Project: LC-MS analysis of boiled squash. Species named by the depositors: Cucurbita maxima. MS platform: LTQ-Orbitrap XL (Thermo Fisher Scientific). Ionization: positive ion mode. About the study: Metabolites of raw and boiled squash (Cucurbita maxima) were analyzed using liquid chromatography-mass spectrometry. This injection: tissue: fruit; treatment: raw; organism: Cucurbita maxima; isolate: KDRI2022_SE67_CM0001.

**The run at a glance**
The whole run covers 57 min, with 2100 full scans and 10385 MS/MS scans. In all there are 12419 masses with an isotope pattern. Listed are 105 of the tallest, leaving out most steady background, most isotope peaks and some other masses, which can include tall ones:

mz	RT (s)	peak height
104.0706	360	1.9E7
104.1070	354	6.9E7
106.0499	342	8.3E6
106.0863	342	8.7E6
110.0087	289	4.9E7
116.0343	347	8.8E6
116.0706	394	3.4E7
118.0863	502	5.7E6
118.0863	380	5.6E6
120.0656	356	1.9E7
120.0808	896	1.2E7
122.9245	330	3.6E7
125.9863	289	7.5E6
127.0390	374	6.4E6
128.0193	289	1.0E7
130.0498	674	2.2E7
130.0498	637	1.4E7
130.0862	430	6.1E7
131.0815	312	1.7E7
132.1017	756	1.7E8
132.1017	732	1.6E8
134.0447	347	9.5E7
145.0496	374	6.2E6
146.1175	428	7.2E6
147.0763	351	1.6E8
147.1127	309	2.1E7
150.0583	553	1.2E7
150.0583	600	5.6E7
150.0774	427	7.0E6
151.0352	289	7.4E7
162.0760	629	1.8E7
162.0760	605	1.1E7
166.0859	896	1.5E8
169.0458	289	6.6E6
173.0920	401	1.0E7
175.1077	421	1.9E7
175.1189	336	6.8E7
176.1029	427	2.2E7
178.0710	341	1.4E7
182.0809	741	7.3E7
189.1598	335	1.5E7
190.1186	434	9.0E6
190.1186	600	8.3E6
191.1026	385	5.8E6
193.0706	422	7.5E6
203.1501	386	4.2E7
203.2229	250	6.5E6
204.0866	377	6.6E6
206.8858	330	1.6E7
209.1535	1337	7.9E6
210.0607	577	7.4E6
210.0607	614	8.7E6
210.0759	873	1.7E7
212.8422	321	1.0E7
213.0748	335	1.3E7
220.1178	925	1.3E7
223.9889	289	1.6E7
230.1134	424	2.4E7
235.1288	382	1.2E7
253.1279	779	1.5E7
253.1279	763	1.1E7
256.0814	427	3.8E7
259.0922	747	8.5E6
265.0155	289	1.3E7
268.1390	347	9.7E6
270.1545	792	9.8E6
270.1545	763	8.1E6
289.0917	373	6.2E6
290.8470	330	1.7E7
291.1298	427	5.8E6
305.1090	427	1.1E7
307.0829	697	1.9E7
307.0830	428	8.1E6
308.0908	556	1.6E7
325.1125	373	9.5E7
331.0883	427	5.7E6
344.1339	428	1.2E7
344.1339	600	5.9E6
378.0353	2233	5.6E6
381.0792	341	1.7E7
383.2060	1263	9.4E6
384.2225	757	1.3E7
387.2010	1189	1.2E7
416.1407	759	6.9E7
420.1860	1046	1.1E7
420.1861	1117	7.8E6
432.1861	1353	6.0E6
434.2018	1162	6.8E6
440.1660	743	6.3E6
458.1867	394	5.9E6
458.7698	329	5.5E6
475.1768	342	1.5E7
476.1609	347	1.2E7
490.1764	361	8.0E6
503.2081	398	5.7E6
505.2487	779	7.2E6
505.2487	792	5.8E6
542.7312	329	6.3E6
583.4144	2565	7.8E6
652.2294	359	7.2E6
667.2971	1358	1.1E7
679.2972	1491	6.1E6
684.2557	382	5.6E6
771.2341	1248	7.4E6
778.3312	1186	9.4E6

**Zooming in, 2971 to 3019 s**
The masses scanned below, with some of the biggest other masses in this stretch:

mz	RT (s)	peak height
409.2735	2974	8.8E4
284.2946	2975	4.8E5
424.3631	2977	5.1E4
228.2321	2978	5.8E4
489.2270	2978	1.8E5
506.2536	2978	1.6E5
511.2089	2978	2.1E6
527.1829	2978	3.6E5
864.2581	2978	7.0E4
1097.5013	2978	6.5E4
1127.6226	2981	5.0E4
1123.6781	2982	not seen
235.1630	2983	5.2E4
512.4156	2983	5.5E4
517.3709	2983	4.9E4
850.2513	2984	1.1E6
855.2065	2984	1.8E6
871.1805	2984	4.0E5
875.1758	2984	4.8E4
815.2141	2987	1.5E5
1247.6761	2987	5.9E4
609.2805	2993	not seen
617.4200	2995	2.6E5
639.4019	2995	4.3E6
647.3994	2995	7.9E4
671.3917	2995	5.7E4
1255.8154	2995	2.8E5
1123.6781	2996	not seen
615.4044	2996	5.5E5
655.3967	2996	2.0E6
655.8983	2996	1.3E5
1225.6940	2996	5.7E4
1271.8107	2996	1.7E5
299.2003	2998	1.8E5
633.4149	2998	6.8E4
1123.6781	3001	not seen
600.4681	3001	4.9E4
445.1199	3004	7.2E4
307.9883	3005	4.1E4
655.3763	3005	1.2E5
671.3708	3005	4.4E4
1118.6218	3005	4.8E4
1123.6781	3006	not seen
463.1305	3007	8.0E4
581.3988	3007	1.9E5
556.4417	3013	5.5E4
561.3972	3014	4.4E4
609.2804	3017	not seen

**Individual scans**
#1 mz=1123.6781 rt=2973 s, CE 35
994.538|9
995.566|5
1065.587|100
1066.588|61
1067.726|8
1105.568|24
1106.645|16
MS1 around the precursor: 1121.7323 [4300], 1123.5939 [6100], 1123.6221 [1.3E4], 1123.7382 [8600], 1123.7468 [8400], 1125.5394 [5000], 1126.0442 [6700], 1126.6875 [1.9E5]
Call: Ion formula probably C60H92N8NaO11+. A better scan would help confirm this. Some main peaks are unassigned, so the spectrum may be mixed.

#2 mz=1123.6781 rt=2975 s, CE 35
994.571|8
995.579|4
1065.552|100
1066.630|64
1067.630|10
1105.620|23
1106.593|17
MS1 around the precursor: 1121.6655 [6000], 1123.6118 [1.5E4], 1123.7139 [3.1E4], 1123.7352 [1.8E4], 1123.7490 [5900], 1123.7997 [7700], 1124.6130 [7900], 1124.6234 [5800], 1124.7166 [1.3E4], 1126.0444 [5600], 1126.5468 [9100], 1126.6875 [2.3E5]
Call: Ion formula probably C60H92N8NaO11+. A better scan would help confirm this. Some main peaks are unassigned, so the spectrum may be mixed.

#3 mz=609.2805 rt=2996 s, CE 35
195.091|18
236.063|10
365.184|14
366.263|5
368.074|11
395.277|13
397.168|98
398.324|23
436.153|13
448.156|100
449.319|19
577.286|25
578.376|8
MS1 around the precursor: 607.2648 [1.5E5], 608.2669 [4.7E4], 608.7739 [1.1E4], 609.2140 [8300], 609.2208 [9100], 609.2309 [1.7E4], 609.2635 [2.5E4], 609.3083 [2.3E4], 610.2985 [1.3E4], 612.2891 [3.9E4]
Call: Tentatively Reserpine, COC(=O)C1C2CC3c4[nH]c5cc(OC)ccc5c4CCN3CC2CC(OC(=O)c2cc(OC)c(OC)c(OC)c2)C1OC (C33H40N2O9, [M+H]+). A better scan would help confirm this. (p = 0.51).
Peaks:
- m/z 195.091 C13H11N2+
- m/z 368.074 C19H14NO7+
Possible structures for C33H40N2O9 [M+H]+ (probability):
- Reserpine, COC(=O)C1C2CC3c4[nH]c5cc(OC)ccc5c4CCN3CC2CC(OC(=O)c2cc(OC)c(OC)c(OC)c2)C1OC: 51%
- Methoserpidine, COC(=O)C1C2CC3c4[nH]c5ccc(OC)cc5c4CCN3CC2CC(OC(=O)c2cc(OC)c(OC)c(OC)c2)C1OC: 8%
- not listed: 41%

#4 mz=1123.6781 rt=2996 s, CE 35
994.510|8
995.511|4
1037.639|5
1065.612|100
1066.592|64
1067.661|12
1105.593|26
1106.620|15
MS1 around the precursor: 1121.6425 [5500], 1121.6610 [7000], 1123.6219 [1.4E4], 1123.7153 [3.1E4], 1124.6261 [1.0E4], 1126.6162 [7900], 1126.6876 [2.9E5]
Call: Ion formula probably C60H92N8NaO11+. A better scan would help confirm this.

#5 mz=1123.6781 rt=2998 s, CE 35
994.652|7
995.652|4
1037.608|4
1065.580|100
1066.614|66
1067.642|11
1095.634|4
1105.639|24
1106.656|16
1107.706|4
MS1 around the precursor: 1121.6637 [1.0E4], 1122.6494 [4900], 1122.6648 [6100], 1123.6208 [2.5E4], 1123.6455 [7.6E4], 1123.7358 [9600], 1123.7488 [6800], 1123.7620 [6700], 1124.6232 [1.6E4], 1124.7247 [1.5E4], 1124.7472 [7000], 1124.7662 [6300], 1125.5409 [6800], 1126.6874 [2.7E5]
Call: Ion formula probably C60H92N8NaO11+. A better scan would help confirm this. (p = 0.85).
Peaks:
- m/z 1066.614 C57H85N7NaO11+ (C3H7N lost)
- m/z 1106.656 C60H89N7NaO11+ (NH3 lost)

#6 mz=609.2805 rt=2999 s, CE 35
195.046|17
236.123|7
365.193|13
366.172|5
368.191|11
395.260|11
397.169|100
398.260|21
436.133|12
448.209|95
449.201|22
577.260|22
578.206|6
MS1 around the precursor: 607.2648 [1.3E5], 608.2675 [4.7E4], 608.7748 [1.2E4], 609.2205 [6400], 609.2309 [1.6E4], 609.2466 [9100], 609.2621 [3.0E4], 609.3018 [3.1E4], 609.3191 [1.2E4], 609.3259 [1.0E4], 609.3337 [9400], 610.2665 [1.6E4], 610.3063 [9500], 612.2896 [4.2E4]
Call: Tentatively Reserpine, COC(=O)C1C2CC3c4[nH]c5cc(OC)ccc5c4CCN3CC2CC(OC(=O)c2cc(OC)c(OC)c(OC)c2)C1OC (C33H40N2O9, [M+H]+). A better scan would help confirm this. (p = 0.52).
Peaks:
- m/z 366.172 C22H24NO4+
- m/z 368.191 C15H30NO9+
- m/z 395.260 C26H35O3+
- m/z 577.260 C32H37N2O8+ (CH4O lost)
Possible structures for C33H40N2O9 [M+H]+ (probability):
- Reserpine, COC(=O)C1C2CC3c4[nH]c5cc(OC)ccc5c4CCN3CC2CC(OC(=O)c2cc(OC)c(OC)c(OC)c2)C1OC: 52%
- Methoserpidine, COC(=O)C1C2CC3c4[nH]c5ccc(OC)cc5c4CCN3CC2CC(OC(=O)c2cc(OC)c(OC)c(OC)c2)C1OC: 13%
- not listed: 35%

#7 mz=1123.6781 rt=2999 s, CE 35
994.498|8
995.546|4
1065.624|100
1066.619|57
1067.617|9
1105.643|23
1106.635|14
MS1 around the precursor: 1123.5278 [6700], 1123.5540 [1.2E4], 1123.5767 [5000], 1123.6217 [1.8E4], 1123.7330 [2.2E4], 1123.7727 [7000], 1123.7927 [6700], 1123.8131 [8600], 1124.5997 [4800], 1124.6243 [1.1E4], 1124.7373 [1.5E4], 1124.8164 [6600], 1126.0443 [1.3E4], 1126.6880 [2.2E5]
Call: [M+Na]+ of C60H92N8O11; a weak lead is Aureobasidin A, CCC(C)C1NC(=O)C2CCCN2C(=O)C(Cc2ccccc2)N(C)C(=O)C(Cc2ccccc2)NC(=O)C(C(C)C)N(C)C(=O)C(C(C)CC)OC(=O)C(C(C)(C)O)N(C)C(=O)C(CC(C)C)NC(=O)C(C(C)C)N(C)C1=O or something close to it. A better scan would help confirm this. (p = 0.68).
Peaks:
- m/z 995.546 C53H76N6NaO11+
- m/z 1065.624 C58H86N6NaO11+ (C2H6N2 lost)
- m/z 1066.619 C57H85N7NaO11+ (C3H7N lost)
- m/z 1067.617 C56H84N8NaO11+ (C4H8 lost)

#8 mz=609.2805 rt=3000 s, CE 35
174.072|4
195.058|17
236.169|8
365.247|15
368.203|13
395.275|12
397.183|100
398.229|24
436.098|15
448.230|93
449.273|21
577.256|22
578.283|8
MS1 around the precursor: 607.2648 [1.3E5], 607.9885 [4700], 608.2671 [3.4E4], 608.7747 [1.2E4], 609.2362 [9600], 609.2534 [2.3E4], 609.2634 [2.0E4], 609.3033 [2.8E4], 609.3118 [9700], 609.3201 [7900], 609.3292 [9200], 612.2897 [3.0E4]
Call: Tentatively Reserpine, COC(=O)C1C2CC3c4[nH]c5cc(OC)ccc5c4CCN3CC2CC(OC(=O)c2cc(OC)c(OC)c(OC)c2)C1OC (C33H40N2O9, [M+H]+). A better scan would help confirm this. (p = 0.51).
Peaks:
- m/z 365.247 C25H33O2+
- m/z 368.203 C26H26NO+
- m/z 395.275 C30H35+
- m/z 577.256 C32H37N2O8+ (CH4O lost)
Possible structures for C33H40N2O9 [M+H]+ (probability):
- Reserpine, COC(=O)C1C2CC3c4[nH]c5cc(OC)ccc5c4CCN3CC2CC(OC(=O)c2cc(OC)c(OC)c(OC)c2)C1OC: 51%
- Methoserpidine, COC(=O)C1C2CC3c4[nH]c5ccc(OC)cc5c4CCN3CC2CC(OC(=O)c2cc(OC)c(OC)c(OC)c2)C1OC: 11%
- not listed: 38%

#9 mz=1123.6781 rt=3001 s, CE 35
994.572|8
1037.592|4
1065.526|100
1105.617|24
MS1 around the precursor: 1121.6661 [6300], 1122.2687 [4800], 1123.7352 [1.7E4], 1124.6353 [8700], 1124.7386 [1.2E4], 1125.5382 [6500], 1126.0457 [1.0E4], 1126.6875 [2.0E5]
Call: Ion formula probably C60H92N8NaO11+. A better scan would help confirm this. Some main peaks are unassigned, so the spectrum may be mixed.

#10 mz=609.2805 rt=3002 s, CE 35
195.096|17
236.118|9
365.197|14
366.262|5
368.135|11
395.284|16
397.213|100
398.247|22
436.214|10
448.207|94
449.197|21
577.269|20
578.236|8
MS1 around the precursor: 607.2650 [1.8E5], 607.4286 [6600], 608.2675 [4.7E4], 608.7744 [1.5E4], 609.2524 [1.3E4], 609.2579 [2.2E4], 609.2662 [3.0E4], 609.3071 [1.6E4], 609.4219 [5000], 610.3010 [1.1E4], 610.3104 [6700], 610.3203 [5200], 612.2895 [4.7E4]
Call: Tentatively Reserpine, COC(=O)C1C2CC3c4[nH]c5cc(OC)ccc5c4CCN3CC2CC(OC(=O)c2cc(OC)c(OC)c(OC)c2)C1OC (C33H40N2O9, [M+H]+). (p = 0.56).
Peaks:
- m/z 195.096 C6H15N2O5+
- m/z 365.197 C20H29O6+
- m/z 368.135 C17H22NO8+
- m/z 398.247 C28H32NO+
- m/z 436.214 C26H30NO5+
- m/z 449.197 C27H29O6+
- m/z 578.236 C32H36NO9+ (CH5N lost)
Possible structures for C33H40N2O9 [M+H]+ (probability):
- Reserpine, COC(=O)C1C2CC3c4[nH]c5cc(OC)ccc5c4CCN3CC2CC(OC(=O)c2cc(OC)c(OC)c(OC)c2)C1OC: 56%
- Methoserpidine, COC(=O)C1C2CC3c4[nH]c5ccc(OC)cc5c4CCN3CC2CC(OC(=O)c2cc(OC)c(OC)c(OC)c2)C1OC: 7%
- not listed: 37%

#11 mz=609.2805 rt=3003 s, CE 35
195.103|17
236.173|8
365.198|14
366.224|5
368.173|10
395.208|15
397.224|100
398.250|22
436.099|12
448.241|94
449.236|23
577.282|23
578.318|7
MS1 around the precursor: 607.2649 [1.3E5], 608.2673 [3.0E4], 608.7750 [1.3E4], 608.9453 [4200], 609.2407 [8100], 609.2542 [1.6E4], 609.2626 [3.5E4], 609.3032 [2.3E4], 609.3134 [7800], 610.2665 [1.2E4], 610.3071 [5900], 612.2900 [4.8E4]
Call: Tentatively Reserpine, COC(=O)C1C2CC3c4[nH]c5cc(OC)ccc5c4CCN3CC2CC(OC(=O)c2cc(OC)c(OC)c(OC)c2)C1OC (C33H40N2O9, [M+H]+). A better scan would help confirm this. (p = 0.57).
Peaks:
- m/z 195.103 C11H15O3+
- m/z 366.224 C27H28N+
- m/z 398.250 C28H32NO+
- m/z 436.099 C23H18NO8+
Possible structures for C33H40N2O9 [M+H]+ (probability):
- Reserpine, COC(=O)C1C2CC3c4[nH]c5cc(OC)ccc5c4CCN3CC2CC(OC(=O)c2cc(OC)c(OC)c(OC)c2)C1OC: 57%
- Methoserpidine, COC(=O)C1C2CC3c4[nH]c5ccc(OC)cc5c4CCN3CC2CC(OC(=O)c2cc(OC)c(OC)c(OC)c2)C1OC: 12%
- not listed: 31%

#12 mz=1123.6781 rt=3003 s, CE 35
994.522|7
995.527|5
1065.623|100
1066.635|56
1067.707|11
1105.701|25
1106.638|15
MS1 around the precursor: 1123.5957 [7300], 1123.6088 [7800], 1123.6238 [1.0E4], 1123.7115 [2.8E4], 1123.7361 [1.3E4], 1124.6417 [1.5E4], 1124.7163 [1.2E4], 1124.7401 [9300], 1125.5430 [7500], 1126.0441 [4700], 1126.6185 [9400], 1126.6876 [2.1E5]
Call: [M+Na]+ of C60H92N8O11; a weak lead is Aureobasidin A, CCC(C)C1NC(=O)C2CCCN2C(=O)C(Cc2ccccc2)N(C)C(=O)C(Cc2ccccc2)NC(=O)C(C(C)C)N(C)C(=O)C(C(C)CC)OC(=O)C(C(C)(C)O)N(C)C(=O)C(CC(C)C)NC(=O)C(C(C)C)N(C)C1=O or something close to it. (p = 0.60).
Peaks:
- m/z 994.522 C52H73N7NaO11+
- m/z 995.527 C51H72N8NaO11+
- m/z 1065.623 C58H86N6NaO11+ (C2H6N2 lost)
Possible structures for C60H92N8O11 [M+Na]+ (probability):
- Aureobasidin A, CCC(C)C1NC(=O)C2CCCN2C(=O)C(Cc2ccccc2)N(C)C(=O)C(Cc2ccccc2)NC(=O)C(C(C)C)N(C)C(=O)C(C(C)CC)OC(=O)C(C(C)(C)O)N(C)C(=O)C(CC(C)C)NC(=O)C(C(C)C)N(C)C1=O: 21%
- not listed: 79%

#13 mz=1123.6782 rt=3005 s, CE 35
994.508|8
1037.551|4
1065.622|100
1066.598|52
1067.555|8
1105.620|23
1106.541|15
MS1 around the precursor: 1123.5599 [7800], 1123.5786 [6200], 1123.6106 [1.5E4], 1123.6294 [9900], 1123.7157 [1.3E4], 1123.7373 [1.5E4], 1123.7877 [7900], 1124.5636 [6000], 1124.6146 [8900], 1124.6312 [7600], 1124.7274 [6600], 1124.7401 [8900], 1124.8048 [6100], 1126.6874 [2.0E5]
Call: Likely formula C60H92N8O11 ([M+Na]+, ion C60H92N8NaO11+). (p = 0.85).
Peaks:
- m/z 1065.622 C58H86N6NaO11+ (C2H6N2 lost)

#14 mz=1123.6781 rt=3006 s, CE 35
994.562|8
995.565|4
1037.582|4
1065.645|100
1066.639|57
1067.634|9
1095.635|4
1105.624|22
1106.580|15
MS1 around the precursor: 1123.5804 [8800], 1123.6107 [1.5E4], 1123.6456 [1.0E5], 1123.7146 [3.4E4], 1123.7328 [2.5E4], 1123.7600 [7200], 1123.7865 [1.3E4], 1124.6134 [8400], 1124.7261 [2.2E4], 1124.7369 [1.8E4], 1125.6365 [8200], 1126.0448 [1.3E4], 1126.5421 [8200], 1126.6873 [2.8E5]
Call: Ion formula probably C60H92N8NaO11+.

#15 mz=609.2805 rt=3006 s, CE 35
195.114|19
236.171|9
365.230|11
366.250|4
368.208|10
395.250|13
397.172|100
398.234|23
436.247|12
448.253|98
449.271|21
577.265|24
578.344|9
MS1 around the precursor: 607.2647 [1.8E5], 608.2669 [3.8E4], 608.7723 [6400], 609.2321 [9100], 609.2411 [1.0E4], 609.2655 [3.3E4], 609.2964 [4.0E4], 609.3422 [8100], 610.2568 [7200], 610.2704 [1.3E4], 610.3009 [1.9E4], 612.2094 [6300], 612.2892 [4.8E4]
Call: Tentatively Reserpine, COC(=O)C1C2CC3c4[nH]c5cc(OC)ccc5c4CCN3CC2CC(OC(=O)c2cc(OC)c(OC)c(OC)c2)C1OC (C33H40N2O9, [M+H]+). A better scan would help confirm this. (p = 0.55).
Peaks:
- m/z 195.114 C10H15N2O2+
- m/z 368.208 C19H30NO6+
- m/z 395.250 C28H31N2+
- m/z 398.234 C24H32NO4+
- m/z 436.247 C27H34NO4+
- m/z 449.271 C29H37O4+
Possible structures for C33H40N2O9 [M+H]+ (probability):
- Reserpine, COC(=O)C1C2CC3c4[nH]c5cc(OC)ccc5c4CCN3CC2CC(OC(=O)c2cc(OC)c(OC)c(OC)c2)C1OC: 55%
- Methoserpidine, COC(=O)C1C2CC3c4[nH]c5ccc(OC)cc5c4CCN3CC2CC(OC(=O)c2cc(OC)c(OC)c(OC)c2)C1OC: 4%
- not listed: 41%

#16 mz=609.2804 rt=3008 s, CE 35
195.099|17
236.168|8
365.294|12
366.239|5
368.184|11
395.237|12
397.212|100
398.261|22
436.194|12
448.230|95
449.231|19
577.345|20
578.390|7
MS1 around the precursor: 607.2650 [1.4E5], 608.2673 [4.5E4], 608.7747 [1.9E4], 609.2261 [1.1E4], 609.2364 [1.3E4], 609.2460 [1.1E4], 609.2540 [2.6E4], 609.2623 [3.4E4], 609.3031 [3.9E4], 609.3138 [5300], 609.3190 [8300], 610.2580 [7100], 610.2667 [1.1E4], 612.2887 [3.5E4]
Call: Tentatively Reserpine, COC(=O)C1C2CC3c4[nH]c5cc(OC)ccc5c4CCN3CC2CC(OC(=O)c2cc(OC)c(OC)c(OC)c2)C1OC (C33H40N2O9, [M+H]+). (p = 0.56).
Peaks:
- m/z 195.099 C6H15N2O5+
- m/z 365.294 C25H37N2+
- m/z 368.184 C22H26NO4+
- m/z 436.194 C22H30NO8+
Possible structures for C33H40N2O9 [M+H]+ (probability):
- Reserpine, COC(=O)C1C2CC3c4[nH]c5cc(OC)ccc5c4CCN3CC2CC(OC(=O)c2cc(OC)c(OC)c(OC)c2)C1OC: 56%
- Methoserpidine, COC(=O)C1C2CC3c4[nH]c5ccc(OC)cc5c4CCN3CC2CC(OC(=O)c2cc(OC)c(OC)c(OC)c2)C1OC: 6%
- not listed: 38%

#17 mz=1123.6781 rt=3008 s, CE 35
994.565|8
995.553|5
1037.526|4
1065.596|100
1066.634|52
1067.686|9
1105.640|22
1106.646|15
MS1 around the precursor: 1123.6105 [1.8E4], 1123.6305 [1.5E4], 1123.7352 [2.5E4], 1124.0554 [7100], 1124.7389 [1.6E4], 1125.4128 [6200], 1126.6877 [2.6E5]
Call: [M+Na]+ of C60H92N8O11; a weak lead is Aureobasidin A, CCC(C)C1NC(=O)C2CCCN2C(=O)C(Cc2ccccc2)N(C)C(=O)C(Cc2ccccc2)NC(=O)C(C(C)C)N(C)C(=O)C(C(C)CC)OC(=O)C(C(C)(C)O)N(C)C(=O)C(CC(C)C)NC(=O)C(C(C)C)N(C)C1=O or something close to it. A better scan would help confirm this. (p = 0.68).
Peaks:
- m/z 1065.596 C56H82N8NaO11+ (C4H10 lost)
- m/z 1106.646 C60H89N7NaO11+ (NH3 lost)

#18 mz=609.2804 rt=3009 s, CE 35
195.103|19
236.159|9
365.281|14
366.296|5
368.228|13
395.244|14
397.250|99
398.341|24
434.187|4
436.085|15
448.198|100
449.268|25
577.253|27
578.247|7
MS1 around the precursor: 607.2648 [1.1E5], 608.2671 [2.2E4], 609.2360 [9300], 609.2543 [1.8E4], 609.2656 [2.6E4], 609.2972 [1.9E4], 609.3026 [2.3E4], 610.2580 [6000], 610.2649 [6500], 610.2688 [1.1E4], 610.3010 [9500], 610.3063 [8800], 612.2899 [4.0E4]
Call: Tentatively Reserpine, COC(=O)C1C2CC3c4[nH]c5cc(OC)ccc5c4CCN3CC2CC(OC(=O)c2cc(OC)c(OC)c(OC)c2)C1OC (C33H40N2O9, [M+H]+). A better scan would help confirm this. (p = 0.70).
Peaks:
- m/z 195.103 C11H15O3+
- m/z 395.244 C22H35O6+
- m/z 448.198 C23H30NO8+
- m/z 577.253 C32H37N2O8+ (CH4O lost)
Possible structures for C33H40N2O9 [M+H]+ (probability):
- Reserpine, COC(=O)C1C2CC3c4[nH]c5cc(OC)ccc5c4CCN3CC2CC(OC(=O)c2cc(OC)c(OC)c(OC)c2)C1OC: 70%
- Methoserpidine, COC(=O)C1C2CC3c4[nH]c5ccc(OC)cc5c4CCN3CC2CC(OC(=O)c2cc(OC)c(OC)c(OC)c2)C1OC: 11%
- not listed: 19%

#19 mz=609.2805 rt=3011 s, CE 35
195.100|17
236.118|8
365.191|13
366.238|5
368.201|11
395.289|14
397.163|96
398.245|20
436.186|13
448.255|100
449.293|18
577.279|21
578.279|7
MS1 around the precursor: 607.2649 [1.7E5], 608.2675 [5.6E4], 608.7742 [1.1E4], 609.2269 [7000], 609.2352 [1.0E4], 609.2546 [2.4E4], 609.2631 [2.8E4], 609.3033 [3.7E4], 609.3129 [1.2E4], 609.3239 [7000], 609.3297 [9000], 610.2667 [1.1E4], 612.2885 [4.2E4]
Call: Ion formula probably C33H41N2O9+. A better scan would help confirm this. (p = 0.74).
Peaks:
- m/z 195.100 C11H15O3+
- m/z 368.201 C26H26NO+

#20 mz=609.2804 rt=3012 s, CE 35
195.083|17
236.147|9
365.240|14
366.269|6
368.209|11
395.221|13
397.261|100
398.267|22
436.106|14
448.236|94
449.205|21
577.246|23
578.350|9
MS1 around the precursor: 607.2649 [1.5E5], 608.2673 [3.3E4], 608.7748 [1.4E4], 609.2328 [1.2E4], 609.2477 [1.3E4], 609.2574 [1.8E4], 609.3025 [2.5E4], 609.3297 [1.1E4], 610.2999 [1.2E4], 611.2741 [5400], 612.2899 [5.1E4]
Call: Tentatively Reserpine, COC(=O)C1C2CC3c4[nH]c5cc(OC)ccc5c4CCN3CC2CC(OC(=O)c2cc(OC)c(OC)c(OC)c2)C1OC (C33H40N2O9, [M+H]+). A better scan would help confirm this. (p = 0.52).
Peaks:
- m/z 436.106 C23H18NO8+
- m/z 449.205 C26H29N2O5+
Possible structures for C33H40N2O9 [M+H]+ (probability):
- Reserpine, COC(=O)C1C2CC3c4[nH]c5cc(OC)ccc5c4CCN3CC2CC(OC(=O)c2cc(OC)c(OC)c(OC)c2)C1OC: 52%
- Methoserpidine, COC(=O)C1C2CC3c4[nH]c5ccc(OC)cc5c4CCN3CC2CC(OC(=O)c2cc(OC)c(OC)c(OC)c2)C1OC: 14%
- not listed: 34%

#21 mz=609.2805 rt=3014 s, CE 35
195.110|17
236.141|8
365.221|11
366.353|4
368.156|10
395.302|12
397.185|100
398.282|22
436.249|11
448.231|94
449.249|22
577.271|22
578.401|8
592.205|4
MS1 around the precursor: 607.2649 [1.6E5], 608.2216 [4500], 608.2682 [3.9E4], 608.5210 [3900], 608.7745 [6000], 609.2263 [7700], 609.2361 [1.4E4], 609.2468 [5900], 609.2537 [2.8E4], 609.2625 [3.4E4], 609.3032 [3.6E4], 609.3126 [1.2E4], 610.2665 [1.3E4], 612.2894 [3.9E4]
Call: Tentatively Reserpine, COC(=O)C1C2CC3c4[nH]c5cc(OC)ccc5c4CCN3CC2CC(OC(=O)c2cc(OC)c(OC)c(OC)c2)C1OC (C33H40N2O9, [M+H]+). A better scan would help confirm this. (p = 0.52).
Peaks:
- m/z 365.221 C23H29N2O2+
- m/z 397.185 C20H29O8+
- m/z 398.282 C29H36N+
- m/z 436.249 C27H34NO4+
Possible structures for C33H40N2O9 [M+H]+ (probability):
- Reserpine, COC(=O)C1C2CC3c4[nH]c5cc(OC)ccc5c4CCN3CC2CC(OC(=O)c2cc(OC)c(OC)c(OC)c2)C1OC: 52%
- Methoserpidine, COC(=O)C1C2CC3c4[nH]c5ccc(OC)cc5c4CCN3CC2CC(OC(=O)c2cc(OC)c(OC)c(OC)c2)C1OC: 14%
- not listed: 34%

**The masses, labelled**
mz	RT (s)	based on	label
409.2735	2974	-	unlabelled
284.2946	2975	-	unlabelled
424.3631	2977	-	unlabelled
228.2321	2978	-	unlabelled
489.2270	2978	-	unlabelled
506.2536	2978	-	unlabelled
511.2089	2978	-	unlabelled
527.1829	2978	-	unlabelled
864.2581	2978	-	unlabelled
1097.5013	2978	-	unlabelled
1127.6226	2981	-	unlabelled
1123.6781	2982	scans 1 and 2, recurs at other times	tentatively C60H92N8NaO11+ (the spectrum may be mixed) (not in the survey scan, so doubtful) (perhaps background, or a peak's tail)
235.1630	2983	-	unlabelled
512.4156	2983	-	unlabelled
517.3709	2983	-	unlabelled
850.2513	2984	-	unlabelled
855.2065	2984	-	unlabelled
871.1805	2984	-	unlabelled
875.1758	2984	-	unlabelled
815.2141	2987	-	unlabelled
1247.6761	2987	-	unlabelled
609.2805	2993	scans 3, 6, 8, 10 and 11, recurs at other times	tentatively Reserpine, C33H40N2O9 [M+H]+, often an added standard (not in the survey scan, so doubtful) (perhaps background, or a peak's tail)
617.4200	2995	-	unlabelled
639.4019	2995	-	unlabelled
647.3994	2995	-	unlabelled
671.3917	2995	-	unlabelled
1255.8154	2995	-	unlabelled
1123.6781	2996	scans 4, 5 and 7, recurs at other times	tentatively Aureobasidin A or an isomer, C60H92N8O11 [M+Na]+ (not in the survey scan, so doubtful) (perhaps background, or a peak's tail)
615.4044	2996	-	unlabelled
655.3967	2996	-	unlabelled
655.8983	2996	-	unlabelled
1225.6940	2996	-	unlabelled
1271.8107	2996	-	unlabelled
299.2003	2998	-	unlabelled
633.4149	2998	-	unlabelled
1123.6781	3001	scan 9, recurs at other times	tentatively C60H92N8NaO11+ (the spectrum may be mixed) (not in the survey scan, so doubtful) (perhaps background, or a peak's tail)
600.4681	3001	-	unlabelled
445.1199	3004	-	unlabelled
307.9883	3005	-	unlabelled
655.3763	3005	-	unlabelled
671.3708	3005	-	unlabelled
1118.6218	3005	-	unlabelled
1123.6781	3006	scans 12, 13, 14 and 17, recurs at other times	tentatively Aureobasidin A or an isomer, C60H92N8O11 [M+Na]+ (not in the survey scan, so doubtful) (perhaps background, or a peak's tail)
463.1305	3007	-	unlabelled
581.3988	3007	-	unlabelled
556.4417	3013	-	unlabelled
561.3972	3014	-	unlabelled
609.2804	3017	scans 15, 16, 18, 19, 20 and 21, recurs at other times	tentatively Reserpine, C33H40N2O9 [M+H]+, often an added standard (not in the survey scan, so doubtful) (perhaps background, or a peak's tail)